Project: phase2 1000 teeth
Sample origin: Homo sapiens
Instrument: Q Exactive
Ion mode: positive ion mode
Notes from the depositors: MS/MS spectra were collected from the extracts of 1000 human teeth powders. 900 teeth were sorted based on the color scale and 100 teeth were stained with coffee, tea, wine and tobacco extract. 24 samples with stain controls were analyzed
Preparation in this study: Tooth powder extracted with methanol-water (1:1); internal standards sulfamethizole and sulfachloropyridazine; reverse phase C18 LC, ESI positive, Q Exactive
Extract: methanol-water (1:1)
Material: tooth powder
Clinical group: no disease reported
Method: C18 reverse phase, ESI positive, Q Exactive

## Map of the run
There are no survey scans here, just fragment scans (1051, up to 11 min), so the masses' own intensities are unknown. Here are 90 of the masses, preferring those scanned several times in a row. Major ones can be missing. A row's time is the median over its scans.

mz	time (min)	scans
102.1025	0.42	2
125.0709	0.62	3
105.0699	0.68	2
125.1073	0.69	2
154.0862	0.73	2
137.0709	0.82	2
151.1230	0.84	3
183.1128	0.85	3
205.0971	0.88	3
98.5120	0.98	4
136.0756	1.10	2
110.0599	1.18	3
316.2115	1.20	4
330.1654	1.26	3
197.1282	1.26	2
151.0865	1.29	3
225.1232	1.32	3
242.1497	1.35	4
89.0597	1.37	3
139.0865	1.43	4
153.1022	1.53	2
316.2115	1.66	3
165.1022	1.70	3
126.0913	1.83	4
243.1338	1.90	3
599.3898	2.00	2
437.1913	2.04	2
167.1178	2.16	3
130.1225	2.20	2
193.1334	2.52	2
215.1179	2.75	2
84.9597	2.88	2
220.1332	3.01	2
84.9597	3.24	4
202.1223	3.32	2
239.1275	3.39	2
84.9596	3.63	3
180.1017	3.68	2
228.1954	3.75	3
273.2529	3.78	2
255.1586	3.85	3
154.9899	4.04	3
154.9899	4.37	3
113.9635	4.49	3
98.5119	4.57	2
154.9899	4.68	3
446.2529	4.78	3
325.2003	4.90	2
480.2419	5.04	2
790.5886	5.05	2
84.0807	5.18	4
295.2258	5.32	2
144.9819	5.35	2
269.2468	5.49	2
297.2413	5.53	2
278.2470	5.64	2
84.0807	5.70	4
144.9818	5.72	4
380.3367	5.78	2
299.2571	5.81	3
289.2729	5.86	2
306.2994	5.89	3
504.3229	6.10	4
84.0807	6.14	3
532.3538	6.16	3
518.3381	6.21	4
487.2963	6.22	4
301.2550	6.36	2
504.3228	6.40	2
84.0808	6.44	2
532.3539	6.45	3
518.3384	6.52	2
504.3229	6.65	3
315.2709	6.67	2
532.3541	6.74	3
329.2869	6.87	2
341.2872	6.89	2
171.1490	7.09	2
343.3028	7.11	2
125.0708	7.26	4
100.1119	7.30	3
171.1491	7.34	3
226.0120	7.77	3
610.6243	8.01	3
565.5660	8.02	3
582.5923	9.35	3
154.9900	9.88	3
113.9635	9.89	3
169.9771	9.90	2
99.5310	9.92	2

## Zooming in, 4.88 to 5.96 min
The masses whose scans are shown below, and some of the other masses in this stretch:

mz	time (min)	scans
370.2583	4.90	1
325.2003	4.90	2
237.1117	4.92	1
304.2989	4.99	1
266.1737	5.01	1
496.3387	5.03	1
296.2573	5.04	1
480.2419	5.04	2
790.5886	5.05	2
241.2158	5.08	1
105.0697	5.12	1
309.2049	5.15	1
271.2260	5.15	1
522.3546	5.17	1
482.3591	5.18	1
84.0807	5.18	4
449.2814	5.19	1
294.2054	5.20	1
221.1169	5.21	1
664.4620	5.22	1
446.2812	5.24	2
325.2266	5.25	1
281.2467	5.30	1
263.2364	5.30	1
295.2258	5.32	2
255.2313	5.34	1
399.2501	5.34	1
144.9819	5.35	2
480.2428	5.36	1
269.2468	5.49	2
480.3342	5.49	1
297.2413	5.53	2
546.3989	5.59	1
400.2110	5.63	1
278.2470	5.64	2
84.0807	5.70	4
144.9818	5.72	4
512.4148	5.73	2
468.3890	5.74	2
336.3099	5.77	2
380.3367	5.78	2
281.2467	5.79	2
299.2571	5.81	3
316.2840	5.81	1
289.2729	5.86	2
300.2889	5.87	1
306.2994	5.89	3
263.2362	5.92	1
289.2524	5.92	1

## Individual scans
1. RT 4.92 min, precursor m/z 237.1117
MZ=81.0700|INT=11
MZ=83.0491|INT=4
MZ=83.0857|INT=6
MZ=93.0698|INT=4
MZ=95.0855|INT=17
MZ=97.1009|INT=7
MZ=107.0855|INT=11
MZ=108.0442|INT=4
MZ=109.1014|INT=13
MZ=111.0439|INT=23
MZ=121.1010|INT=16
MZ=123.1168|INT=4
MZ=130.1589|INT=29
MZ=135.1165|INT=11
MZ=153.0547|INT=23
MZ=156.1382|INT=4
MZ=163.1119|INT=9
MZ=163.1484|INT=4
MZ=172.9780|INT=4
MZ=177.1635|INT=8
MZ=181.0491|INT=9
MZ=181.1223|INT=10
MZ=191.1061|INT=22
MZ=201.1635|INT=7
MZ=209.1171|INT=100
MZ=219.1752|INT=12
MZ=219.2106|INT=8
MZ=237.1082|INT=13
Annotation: Ion formula C13H17O4+; adduct and structure open.
Assigned peaks: m/z 81.0700 C6H9+ (loss of C7H8O4); m/z 83.0491 C5H7O+ (loss of C8H10O3); m/z 83.0857 C6H11+ (loss of C7H6O4); m/z 93.0698 C7H9+ (loss of C6H8O4); m/z 95.0855 C7H11+ (loss of C6H6O4); m/z 97.1009 C7H13+ (loss of C6H4O4); m/z 107.0855 C8H11+ (loss of C5H6O4); m/z 109.1014 C8H13+ (loss of C5H4O4); m/z 111.0439 C6H7O2+ (loss of C7H10O2); m/z 121.1010 C9H13+ (loss of C4H4O4); m/z 123.1168 C9H15+ (loss of C4H2O4); m/z 135.1165 C10H15+ (loss of C3H2O4); m/z 153.0547 C8H9O3+ (loss of C5H8O); m/z 163.1119 C11H15O+ (loss of C2H2O3); m/z 181.0491 C9H9O4+ (loss of C4H8); m/z 181.1223 C11H17O2+ (loss of C2O2); m/z 191.1061 C12H15O2+ (loss of CH2O2); m/z 209.1171 C12H17O3+ (loss of CO)
Structure candidates for C13H16O4 [M+H]+, most likely first: CC1(C)CC(=O)C2=C(C1)OC1OC(=O)CC21C 11%; CC1(C)CC(=O)C2=C(C1)OC1(CCC(=O)O1)C2 6%; other 83%

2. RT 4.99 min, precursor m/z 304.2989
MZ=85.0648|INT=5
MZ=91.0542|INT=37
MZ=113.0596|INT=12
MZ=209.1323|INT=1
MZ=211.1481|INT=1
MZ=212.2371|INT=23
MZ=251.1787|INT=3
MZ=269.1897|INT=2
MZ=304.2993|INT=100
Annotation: Benzododecinium, CCCCCCCCCCCC[N+](C)(C)Cc1ccccc1 or a close isomer (C21H38N, [M]+). Likely class: Benzene and substituted derivatives.
Assigned peaks: m/z 91.0542 C7H7+; m/z 212.2371 C14H30N+ (loss of C7H8); m/z 304.2993 precursor

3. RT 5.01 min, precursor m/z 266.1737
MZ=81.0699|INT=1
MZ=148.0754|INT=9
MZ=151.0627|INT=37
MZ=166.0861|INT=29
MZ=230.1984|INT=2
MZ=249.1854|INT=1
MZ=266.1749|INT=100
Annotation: C15H24NO3+; most likely C15H23NO3 as [M+H]+. No structure assigned. Likely class: Benzene and substituted derivatives.
Assigned peaks: m/z 148.0754 C9H10NO+ (loss of C6H14O2); m/z 151.0627 C8H9NO2+•; m/z 166.0861 C9H12NO2+ (loss of C6H12O); m/z 266.1749 precursor
Structure candidates for C15H23NO3 [M+H]+, most likely first: 2-butoxyethyl 4-(dimethylamino)benzoate, CCCCOCCOC(=O)c1ccc(N(C)C)cc1 46%; 6-hydroxyhexyl 4-(dimethylamino)benzoate, CN(C)c1ccc(C(=O)OCCCCCCO)cc1 23%; other 31%

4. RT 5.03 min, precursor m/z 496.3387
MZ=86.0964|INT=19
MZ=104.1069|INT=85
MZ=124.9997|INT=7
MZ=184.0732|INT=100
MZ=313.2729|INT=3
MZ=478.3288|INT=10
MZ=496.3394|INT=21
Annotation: LPC 16:0, C24H50NO7P, [M+H]+; lysophosphatidylcholine by its class-specific fragments.
Assigned peaks: m/z 86.0964 C5H12N+; m/z 104.1069 C5H14NO+; m/z 124.9997 C2H6O4P+; m/z 184.0732 C5H15NO4P+; m/z 478.3288 C24H49NO6P+ (loss of H2O); m/z 496.3394 precursor

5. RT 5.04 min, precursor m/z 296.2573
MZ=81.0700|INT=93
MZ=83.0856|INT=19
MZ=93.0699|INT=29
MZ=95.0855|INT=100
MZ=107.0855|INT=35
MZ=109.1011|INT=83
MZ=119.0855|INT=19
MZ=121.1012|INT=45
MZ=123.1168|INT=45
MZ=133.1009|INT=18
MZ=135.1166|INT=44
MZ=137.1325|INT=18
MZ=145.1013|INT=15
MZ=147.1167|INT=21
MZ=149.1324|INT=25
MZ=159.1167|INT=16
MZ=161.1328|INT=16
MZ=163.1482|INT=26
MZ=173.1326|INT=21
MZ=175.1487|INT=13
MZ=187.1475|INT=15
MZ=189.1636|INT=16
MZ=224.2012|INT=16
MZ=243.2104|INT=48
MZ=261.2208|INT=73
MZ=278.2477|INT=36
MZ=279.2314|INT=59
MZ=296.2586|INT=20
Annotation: Ion formula C18H34NO2+; adduct and structure open.
Assigned peaks: m/z 81.0700 C6H9+; m/z 83.0856 C6H11+; m/z 93.0699 C7H9+; m/z 95.0855 C7H11+; m/z 107.0855 C8H11+ (loss of C10H23NO2); m/z 109.1011 C8H13+ (loss of C10H21NO2); m/z 119.0855 C9H11+; m/z 121.1012 C9H13+ (loss of C9H21NO2); m/z 123.1168 C9H15+ (loss of C9H19NO2); m/z 133.1009 C10H13+; m/z 135.1166 C10H15+ (loss of C8H19NO2); m/z 137.1325 C10H17+ (loss of C8H17NO2); m/z 145.1013 C11H13+; m/z 147.1167 C11H15+; m/z 149.1324 C11H17+ (loss of C7H17NO2); m/z 159.1167 C12H15+; m/z 161.1328 C12H17+; m/z 163.1482 C12H19+ (loss of C6H15NO2); m/z 224.2012 C14H26NO+ (loss of C4H8O); m/z 243.2104 C18H27+ (loss of 2 H2O + NH3); m/z 261.2208 C18H29O+ (loss of H2O + NH3); m/z 278.2477 C18H32NO+ (loss of H2O); m/z 279.2314 C18H31O2+ (loss of NH3); m/z 296.2586 precursor

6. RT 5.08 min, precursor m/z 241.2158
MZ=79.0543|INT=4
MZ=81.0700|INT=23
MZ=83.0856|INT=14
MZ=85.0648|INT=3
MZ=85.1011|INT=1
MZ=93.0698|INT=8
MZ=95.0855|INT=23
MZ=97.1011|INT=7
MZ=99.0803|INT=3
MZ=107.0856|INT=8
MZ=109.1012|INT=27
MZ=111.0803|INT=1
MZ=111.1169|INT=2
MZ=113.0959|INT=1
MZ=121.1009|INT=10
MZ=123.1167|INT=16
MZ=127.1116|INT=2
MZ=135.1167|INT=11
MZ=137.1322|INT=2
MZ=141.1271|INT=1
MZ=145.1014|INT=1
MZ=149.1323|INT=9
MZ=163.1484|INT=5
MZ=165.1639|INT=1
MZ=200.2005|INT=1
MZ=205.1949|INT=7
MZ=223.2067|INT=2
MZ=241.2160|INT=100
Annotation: Ion formula C15H29O2+; adduct and structure open.
Assigned peaks: m/z 79.0543 C6H7+; m/z 81.0700 C6H9+ (loss of C9H20O2); m/z 83.0856 C6H11+ (loss of C9H18O2); m/z 85.0648 C5H9O+ (loss of C10H20O); m/z 93.0698 C7H9+; m/z 95.0855 C7H11+ (loss of C8H18O2); m/z 97.1011 C7H13+ (loss of C8H16O2); m/z 99.0803 C6H11O+ (loss of C9H18O); m/z 107.0856 C8H11+; m/z 109.1012 C8H13+ (loss of C7H16O2); m/z 111.1169 C8H15+ (loss of C7H14O2); m/z 121.1009 C9H13+; m/z 123.1167 C9H15+ (loss of C6H14O2); m/z 127.1116 C8H15O+ (loss of C7H14O); m/z 137.1322 C10H17+ (loss of C5H12O2); m/z 163.1484 C12H19+; m/z 165.1639 C12H21+ (loss of C3H8O2); m/z 205.1949 C15H25+ (loss of 2 H2O); m/z 241.2160 precursor

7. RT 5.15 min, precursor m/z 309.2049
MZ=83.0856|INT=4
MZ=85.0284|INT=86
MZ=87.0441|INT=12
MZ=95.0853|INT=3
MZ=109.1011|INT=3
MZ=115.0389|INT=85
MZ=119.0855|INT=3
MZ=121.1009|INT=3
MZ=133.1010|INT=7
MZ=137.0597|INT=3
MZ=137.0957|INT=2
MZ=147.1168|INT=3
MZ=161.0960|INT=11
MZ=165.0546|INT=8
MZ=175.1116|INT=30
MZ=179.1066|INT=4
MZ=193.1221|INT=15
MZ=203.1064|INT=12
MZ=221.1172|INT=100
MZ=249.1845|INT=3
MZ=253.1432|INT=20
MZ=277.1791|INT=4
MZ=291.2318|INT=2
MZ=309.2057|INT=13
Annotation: Ion formula C18H29O4+; adduct and structure open.
Assigned peaks: m/z 85.0284 C4H5O2+; m/z 87.0441 C4H7O2+; m/z 115.0389 C5H7O3+ (loss of C13H22O); m/z 133.1010 C10H13+ (loss of C8H16O4); m/z 161.0960 C11H13O+ (loss of C7H16O3); m/z 165.0546 C9H9O3+ (loss of C9H20O); m/z 175.1116 C12H15O+ (loss of C6H14O3); m/z 193.1221 C12H17O2+ (loss of C6H12O2); m/z 221.1172 C13H17O3+ (loss of C5H12O); m/z 253.1432 C14H21O4+ (loss of C4H8); m/z 277.1791 C17H25O3+ (loss of CH4O); m/z 309.2057 precursor

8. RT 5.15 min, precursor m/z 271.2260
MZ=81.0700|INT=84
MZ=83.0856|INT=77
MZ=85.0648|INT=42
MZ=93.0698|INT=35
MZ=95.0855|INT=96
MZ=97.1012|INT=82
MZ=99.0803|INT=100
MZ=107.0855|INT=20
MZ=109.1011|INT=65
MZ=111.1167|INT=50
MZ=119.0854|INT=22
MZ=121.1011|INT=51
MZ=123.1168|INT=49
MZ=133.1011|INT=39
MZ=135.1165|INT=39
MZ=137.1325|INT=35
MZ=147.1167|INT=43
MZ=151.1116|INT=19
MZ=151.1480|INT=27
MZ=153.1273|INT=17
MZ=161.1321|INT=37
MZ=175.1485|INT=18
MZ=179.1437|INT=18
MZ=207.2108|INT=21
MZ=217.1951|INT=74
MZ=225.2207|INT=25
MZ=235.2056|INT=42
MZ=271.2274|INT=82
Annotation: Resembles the [M+H]+ spectrum of 12-Hydroxy lauric acid (O=C(O)CCCCCCCCCCCO, m/z 217.1798); the precursor differs by +C4H6. So [M+H]+ of C16H30O3. The scaffold is a hypothesis.
Assigned peaks: m/z 81.0700 C6H9+ (loss of C10H22O3); m/z 83.0856 C6H11+ (loss of C10H20O3); m/z 85.0648 C5H9O+ (loss of C11H22O2); m/z 93.0698 C7H9+; m/z 95.0855 C7H11+ (loss of C9H20O3); m/z 97.1012 C7H13+ (loss of C9H18O3); m/z 99.0803 C6H11O+ (loss of C10H20O2); m/z 107.0855 C8H11+; m/z 109.1011 C8H13+ (loss of C8H18O3); m/z 111.1167 C8H15+ (loss of C8H16O3); m/z 121.1011 C9H13+; m/z 123.1168 C9H15+ (loss of C7H16O3); m/z 133.1011 C10H13+; m/z 135.1165 C10H15+; m/z 137.1325 C10H17+ (loss of C6H14O3); m/z 147.1167 C11H15+; m/z 151.1480 C11H19+ (loss of C5H12O3); m/z 153.1273 C10H17O+ (loss of C6H14O2); m/z 175.1485 C13H19+; m/z 217.1951 C16H25+ (loss of 3 H2O); m/z 235.2056 C16H27O+ (loss of 2 H2O); m/z 271.2274 precursor

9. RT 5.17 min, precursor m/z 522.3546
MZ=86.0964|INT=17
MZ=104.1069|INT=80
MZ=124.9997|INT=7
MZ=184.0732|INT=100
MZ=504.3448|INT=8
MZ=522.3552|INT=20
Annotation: LPC 18:1, C26H52NO7P, [M+H]+; lysophosphatidylcholine by its class-specific fragments.
Assigned peaks: m/z 86.0964 C5H12N+; m/z 104.1069 C5H14NO+; m/z 124.9997 C2H6O4P+; m/z 184.0732 C5H15NO4P+; m/z 504.3448 C26H51NO6P+ (loss of H2O); m/z 522.3552 precursor

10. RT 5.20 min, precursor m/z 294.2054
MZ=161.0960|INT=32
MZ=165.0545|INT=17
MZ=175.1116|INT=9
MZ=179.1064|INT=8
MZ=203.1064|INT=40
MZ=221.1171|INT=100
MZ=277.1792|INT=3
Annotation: Ion formula C17H28NO3+; adduct and structure open. Likely class: Benzene and substituted derivatives.
Assigned peaks: m/z 161.0960 C11H13O+ (loss of C6H15NO2); m/z 165.0545 C9H9O3+ (loss of C8H19N); m/z 175.1116 C12H15O+ (loss of C5H13NO2); m/z 179.1064 C11H15O2+ (loss of C6H13NO); m/z 221.1171 C13H17O3+ (loss of C4H11N)

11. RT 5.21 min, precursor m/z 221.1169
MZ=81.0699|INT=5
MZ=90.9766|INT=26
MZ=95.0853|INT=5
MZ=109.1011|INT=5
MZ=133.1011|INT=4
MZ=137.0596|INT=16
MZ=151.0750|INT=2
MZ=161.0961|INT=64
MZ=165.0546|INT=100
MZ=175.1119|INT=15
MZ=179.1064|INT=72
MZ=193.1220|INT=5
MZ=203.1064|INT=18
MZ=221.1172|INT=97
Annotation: Ion formula C13H17O3+; adduct and structure open.
Assigned peaks: m/z 81.0699 C6H9+ (loss of C7H8O3); m/z 95.0853 C7H11+ (loss of C6H6O3); m/z 109.1011 C8H13+ (loss of C5H4O3); m/z 133.1011 C10H13+ (loss of C3H4O3); m/z 137.0596 C8H9O2+ (loss of C5H8O); m/z 161.0961 C11H13O+ (loss of C2H4O2); m/z 165.0546 C9H9O3+ (loss of C4H8); m/z 175.1119 C12H15O+ (loss of CH2O2); m/z 179.1064 C11H15O2+ (loss of C2H2O); m/z 193.1220 C12H17O2+ (loss of CO); m/z 203.1064 C13H15O2+ (loss of H2O); m/z 221.1172 precursor

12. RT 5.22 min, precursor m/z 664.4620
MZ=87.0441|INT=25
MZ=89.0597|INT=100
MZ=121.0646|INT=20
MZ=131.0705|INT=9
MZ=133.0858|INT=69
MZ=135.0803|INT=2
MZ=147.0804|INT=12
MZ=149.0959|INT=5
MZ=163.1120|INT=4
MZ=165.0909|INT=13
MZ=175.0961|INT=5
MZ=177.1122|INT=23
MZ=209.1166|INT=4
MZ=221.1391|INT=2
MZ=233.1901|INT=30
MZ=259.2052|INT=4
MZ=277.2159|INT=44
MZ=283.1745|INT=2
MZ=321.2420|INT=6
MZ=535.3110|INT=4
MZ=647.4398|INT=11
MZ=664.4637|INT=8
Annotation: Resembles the [M+NH4]+ spectrum of Nonoxynol-9 (CCCCCCCCCc1ccc(OCCOCCOCCOCCOCCOCCOCCOCCOCCO)cc1, m/z 634.4525); the precursor differs by +CH2O. Formula C34H62O11, [M+NH4]+. Treat the relationship as a lead only.
Assigned peaks: m/z 87.0441 C4H7O2+; m/z 89.0597 C4H9O2+; m/z 121.0646 C8H9O+; m/z 131.0705 C6H11O3+; m/z 133.0858 C6H13O3+; m/z 135.0803 C9H11O+; m/z 147.0804 C10H11O+; m/z 149.0959 C10H13O+; m/z 163.1120 C11H15O+; m/z 165.0909 C10H13O2+; m/z 175.0961 C8H15O4+; m/z 177.1122 C8H17O4+; m/z 209.1166 C12H17O3+; m/z 221.1391 C10H21O5+; m/z 277.2159 C18H29O2+; m/z 321.2420 C20H33O3+; m/z 664.4637 precursor

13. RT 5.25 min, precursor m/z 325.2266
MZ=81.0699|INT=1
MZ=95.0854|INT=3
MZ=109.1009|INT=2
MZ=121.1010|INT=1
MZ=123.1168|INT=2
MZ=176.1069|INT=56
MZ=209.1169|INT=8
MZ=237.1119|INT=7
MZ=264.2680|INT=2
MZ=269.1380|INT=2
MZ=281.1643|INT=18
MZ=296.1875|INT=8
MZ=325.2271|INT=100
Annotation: Ion formula C21H29N2O+; adduct and structure open. Likely class: Benzene and substituted derivatives.
Assigned peaks: m/z 95.0854 C7H11+; m/z 109.1009 C8H13+; m/z 176.1069 C11H14NO+ (loss of C10H15N); m/z 281.1643 C18H21N2O+ (loss of C3H8); m/z 296.1875 C19H24N2O+•; m/z 325.2271 precursor

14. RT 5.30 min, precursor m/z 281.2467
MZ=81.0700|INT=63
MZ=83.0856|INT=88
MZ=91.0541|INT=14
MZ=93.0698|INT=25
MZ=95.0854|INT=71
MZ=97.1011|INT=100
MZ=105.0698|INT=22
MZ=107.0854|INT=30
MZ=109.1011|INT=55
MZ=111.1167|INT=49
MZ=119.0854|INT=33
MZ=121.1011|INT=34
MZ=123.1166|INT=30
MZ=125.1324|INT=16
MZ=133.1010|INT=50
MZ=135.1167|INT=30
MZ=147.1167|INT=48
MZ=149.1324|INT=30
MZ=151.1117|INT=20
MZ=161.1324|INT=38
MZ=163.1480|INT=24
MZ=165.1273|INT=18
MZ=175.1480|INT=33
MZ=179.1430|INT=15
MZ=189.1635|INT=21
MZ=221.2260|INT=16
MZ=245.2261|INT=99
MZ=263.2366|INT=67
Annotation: Ion formula C18H33O2+; adduct and structure open. Likely class: Fatty Acyls.
Assigned peaks: m/z 81.0700 C6H9+; m/z 83.0856 C6H11+ (loss of C12H22O2); m/z 91.0541 C7H7+; m/z 93.0698 C7H9+ (loss of C11H24O2); m/z 95.0854 C7H11+ (loss of C11H22O2); m/z 97.1011 C7H13+ (loss of C11H20O2); m/z 105.0698 C8H9+; m/z 107.0854 C8H11+ (loss of C10H22O2); m/z 109.1011 C8H13+ (loss of C10H20O2); m/z 111.1167 C8H15+ (loss of C10H18O2); m/z 119.0854 C9H11+; m/z 121.1011 C9H13+ (loss of C9H20O2); m/z 123.1166 C9H15+ (loss of C9H18O2); m/z 125.1324 C9H17+ (loss of C9H16O2); m/z 133.1010 C10H13+; m/z 135.1167 C10H15+ (loss of C8H18O2); m/z 147.1167 C11H15+; m/z 149.1324 C11H17+ (loss of C7H16O2); m/z 151.1117 C10H15O+ (loss of C8H18O); m/z 163.1480 C12H19+ (loss of C6H14O2); m/z 165.1273 C11H17O+ (loss of C7H16O); m/z 179.1430 C12H19O+ (loss of C6H14O); m/z 221.2260 C16H29+ (loss of C2H4O2); m/z 245.2261 C18H29+ (loss of 2 H2O); m/z 263.2366 C18H31O+ (loss of H2O)

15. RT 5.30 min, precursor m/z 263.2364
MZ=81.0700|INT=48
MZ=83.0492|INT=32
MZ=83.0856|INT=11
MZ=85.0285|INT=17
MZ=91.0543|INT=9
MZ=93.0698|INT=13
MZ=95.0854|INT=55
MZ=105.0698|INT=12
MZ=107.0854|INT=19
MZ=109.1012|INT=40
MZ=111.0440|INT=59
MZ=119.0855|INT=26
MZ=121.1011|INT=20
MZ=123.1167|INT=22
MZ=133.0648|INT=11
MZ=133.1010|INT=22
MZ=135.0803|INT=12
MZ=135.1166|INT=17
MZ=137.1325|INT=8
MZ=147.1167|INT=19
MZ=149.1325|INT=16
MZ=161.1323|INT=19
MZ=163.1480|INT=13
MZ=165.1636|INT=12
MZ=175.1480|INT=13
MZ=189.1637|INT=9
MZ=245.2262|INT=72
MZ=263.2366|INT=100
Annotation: Ion formula C18H31O+; adduct and structure open.
Assigned peaks: m/z 81.0700 C6H9+ (loss of C12H22O); m/z 83.0492 C5H7O+ (loss of C13H24); m/z 83.0856 C6H11+ (loss of C12H20O); m/z 91.0543 C7H7+ (loss of C11H24O); m/z 93.0698 C7H9+ (loss of C11H22O); m/z 95.0854 C7H11+ (loss of C11H20O); m/z 105.0698 C8H9+ (loss of C10H22O); m/z 107.0854 C8H11+ (loss of C10H20O); m/z 109.1012 C8H13+ (loss of C10H18O); m/z 119.0855 C9H11+ (loss of C9H20O); m/z 121.1011 C9H13+ (loss of C9H18O); m/z 123.1167 C9H15+ (loss of C9H16O); m/z 133.1010 C10H13+ (loss of C8H18O); m/z 135.0803 C9H11O+ (loss of C9H20); m/z 135.1166 C10H15+ (loss of C8H16O); m/z 137.1325 C10H17+ (loss of C8H14O); m/z 147.1167 C11H15+ (loss of C7H16O); m/z 149.1325 C11H17+ (loss of C7H14O); m/z 161.1323 C12H17+ (loss of C6H14O); m/z 163.1480 C12H19+ (loss of C6H12O); m/z 165.1636 C12H21+ (loss of C6H10O); m/z 175.1480 C13H19+ (loss of C5H12O); m/z 189.1637 C14H21+ (loss of C4H10O); m/z 245.2262 C18H29+ (loss of H2O); m/z 263.2366 precursor

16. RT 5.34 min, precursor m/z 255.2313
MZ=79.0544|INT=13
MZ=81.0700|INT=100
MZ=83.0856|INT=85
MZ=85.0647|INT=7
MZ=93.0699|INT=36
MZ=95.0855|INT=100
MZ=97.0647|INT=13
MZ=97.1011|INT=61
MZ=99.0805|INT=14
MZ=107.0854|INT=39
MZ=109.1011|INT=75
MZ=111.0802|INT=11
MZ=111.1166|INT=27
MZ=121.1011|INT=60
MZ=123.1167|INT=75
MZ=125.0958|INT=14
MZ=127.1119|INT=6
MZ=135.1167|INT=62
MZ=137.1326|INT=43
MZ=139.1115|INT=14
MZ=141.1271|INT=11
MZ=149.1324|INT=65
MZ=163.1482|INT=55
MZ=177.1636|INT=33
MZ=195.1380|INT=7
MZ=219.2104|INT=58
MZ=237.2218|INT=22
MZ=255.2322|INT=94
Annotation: Ion formula C16H31O2+; adduct and structure open.
Assigned peaks: m/z 79.0544 C6H7+; m/z 81.0700 C6H9+ (loss of C10H22O2); m/z 83.0856 C6H11+ (loss of C10H20O2); m/z 85.0647 C5H9O+ (loss of C11H22O); m/z 93.0699 C7H9+; m/z 95.0855 C7H11+ (loss of C9H20O2); m/z 97.0647 C6H9O+ (loss of C10H22O); m/z 97.1011 C7H13+ (loss of C9H18O2); m/z 99.0805 C6H11O+ (loss of C10H20O); m/z 107.0854 C8H11+; m/z 109.1011 C8H13+ (loss of C8H18O2); m/z 111.0802 C7H11O+ (loss of C9H20O); m/z 111.1166 C8H15+ (loss of C8H16O2); m/z 121.1011 C9H13+; m/z 123.1167 C9H15+ (loss of C7H16O2); m/z 125.0958 C8H13O+ (loss of C8H18O); m/z 127.1119 C8H15O+ (loss of C8H16O); m/z 135.1167 C10H15+; m/z 137.1326 C10H17+ (loss of C6H14O2); m/z 139.1115 C9H15O+ (loss of C7H16O); m/z 141.1271 C9H17O+ (loss of C7H14O); m/z 177.1636 C13H21+; m/z 219.2104 C16H27+ (loss of 2 H2O); m/z 237.2218 C16H29O+ (loss of H2O); m/z 255.2322 precursor

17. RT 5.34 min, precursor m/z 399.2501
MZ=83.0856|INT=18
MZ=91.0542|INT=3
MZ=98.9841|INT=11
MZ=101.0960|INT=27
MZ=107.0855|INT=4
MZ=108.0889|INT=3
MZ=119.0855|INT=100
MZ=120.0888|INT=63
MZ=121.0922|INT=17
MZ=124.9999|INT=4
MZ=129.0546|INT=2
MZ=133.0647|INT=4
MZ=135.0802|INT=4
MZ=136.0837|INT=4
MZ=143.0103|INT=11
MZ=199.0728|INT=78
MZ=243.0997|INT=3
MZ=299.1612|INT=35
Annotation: [M+H]+ of C18H39O7P: Tri(butoxyethyl)phosphate, CCCCOCCOP(=O)(OCCOCCCC)OCCOCCCC.
Assigned peaks: m/z 83.0856 C6H11+; m/z 98.9841 H4O4P+; m/z 101.0960 C6H13O+ (piece *CCOCCCC); m/z 119.0855 C9H11+; m/z 143.0103 C2H8O5P+; m/z 199.0728 C6H16O5P+; m/z 299.1612 C12H28O6P+ (piece *OP(=O)(OCCOCCCC)OCCOCCCC)
Structure candidates for C18H39O7P [M+H]+, most likely first: Tri(butoxyethyl)phosphate, CCCCOCCOP(=O)(OCCOCCCC)OCCOCCCC 92%; other 8%

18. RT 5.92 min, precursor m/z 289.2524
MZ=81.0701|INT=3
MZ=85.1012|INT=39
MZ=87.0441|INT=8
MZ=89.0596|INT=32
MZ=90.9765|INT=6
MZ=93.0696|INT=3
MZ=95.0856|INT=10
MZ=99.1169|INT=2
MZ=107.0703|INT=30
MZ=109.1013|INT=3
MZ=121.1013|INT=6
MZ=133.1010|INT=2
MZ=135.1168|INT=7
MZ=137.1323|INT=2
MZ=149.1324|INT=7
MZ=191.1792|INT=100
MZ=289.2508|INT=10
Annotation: Ion formula C20H33O+; adduct and structure open.
Assigned peaks: m/z 85.1012 C6H13+; m/z 95.0856 C7H11+ (loss of C13H22O); m/z 121.1013 C9H13+ (loss of C11H20O); m/z 135.1168 C10H15+ (loss of C10H18O); m/z 149.1324 C11H17+ (loss of C9H16O); m/z 191.1792 C14H23+ (loss of C6H10O); m/z 289.2508 precursor

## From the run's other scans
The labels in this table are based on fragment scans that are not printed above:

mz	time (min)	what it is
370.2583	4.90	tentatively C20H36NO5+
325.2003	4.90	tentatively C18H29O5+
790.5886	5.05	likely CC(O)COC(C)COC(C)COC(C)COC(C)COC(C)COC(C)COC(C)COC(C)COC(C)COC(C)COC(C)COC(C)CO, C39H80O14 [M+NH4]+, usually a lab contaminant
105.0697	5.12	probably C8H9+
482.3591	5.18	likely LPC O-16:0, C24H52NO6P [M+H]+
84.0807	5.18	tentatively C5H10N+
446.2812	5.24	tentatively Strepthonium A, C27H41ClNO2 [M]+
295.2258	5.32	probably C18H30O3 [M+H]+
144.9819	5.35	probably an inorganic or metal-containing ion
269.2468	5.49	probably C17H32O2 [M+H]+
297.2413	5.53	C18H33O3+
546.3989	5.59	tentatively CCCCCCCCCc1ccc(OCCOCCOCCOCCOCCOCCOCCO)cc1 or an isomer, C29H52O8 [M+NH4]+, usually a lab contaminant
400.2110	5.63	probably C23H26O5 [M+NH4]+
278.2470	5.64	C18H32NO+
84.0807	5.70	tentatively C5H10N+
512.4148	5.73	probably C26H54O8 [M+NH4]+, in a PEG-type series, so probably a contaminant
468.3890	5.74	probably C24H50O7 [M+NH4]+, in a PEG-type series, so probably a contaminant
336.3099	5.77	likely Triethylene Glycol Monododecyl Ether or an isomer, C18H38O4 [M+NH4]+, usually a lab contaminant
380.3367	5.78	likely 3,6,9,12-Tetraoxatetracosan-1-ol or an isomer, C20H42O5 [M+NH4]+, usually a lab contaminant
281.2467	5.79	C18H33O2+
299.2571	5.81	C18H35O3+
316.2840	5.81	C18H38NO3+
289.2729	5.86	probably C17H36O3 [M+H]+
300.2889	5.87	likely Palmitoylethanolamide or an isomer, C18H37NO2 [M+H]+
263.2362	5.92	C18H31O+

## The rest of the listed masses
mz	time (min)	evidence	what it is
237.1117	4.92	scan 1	C13H17O4+
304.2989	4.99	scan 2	Benzododecinium or an isomer, C21H38N [M]+, usually a lab contaminant
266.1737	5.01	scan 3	probably C15H23NO3 [M+H]+
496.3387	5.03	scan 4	LPC 16:0, C24H50NO7P [M+H]+
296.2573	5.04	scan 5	C18H34NO2+
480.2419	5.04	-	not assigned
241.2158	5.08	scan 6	C15H29O2+
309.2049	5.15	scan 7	C18H29O4+
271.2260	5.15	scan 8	probably C16H30O3 [M+H]+
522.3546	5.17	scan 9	LPC 18:1, C26H52NO7P [M+H]+
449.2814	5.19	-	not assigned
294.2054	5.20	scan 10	C17H28NO3+
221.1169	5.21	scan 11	C13H17O3+
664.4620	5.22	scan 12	probably C34H62O11 [M+NH4]+
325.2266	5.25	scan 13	C21H29N2O+
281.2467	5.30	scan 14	C18H33O2+
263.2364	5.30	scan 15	C18H31O+
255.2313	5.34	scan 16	C16H31O2+
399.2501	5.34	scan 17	Tri(butoxyethyl)phosphate, C18H39O7P [M+H]+, usually a lab contaminant
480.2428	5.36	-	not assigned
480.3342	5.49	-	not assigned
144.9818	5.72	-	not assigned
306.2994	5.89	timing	probably [M+NH4]+ of the molecule that gives 289.2729 (C17H36O3)
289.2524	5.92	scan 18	C20H33O+

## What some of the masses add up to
- At 5.86 min, 2 masses probably come from one molecule, C17H36O3: 289.2729 [M+H]+ and 306.2994 [M+NH4]+.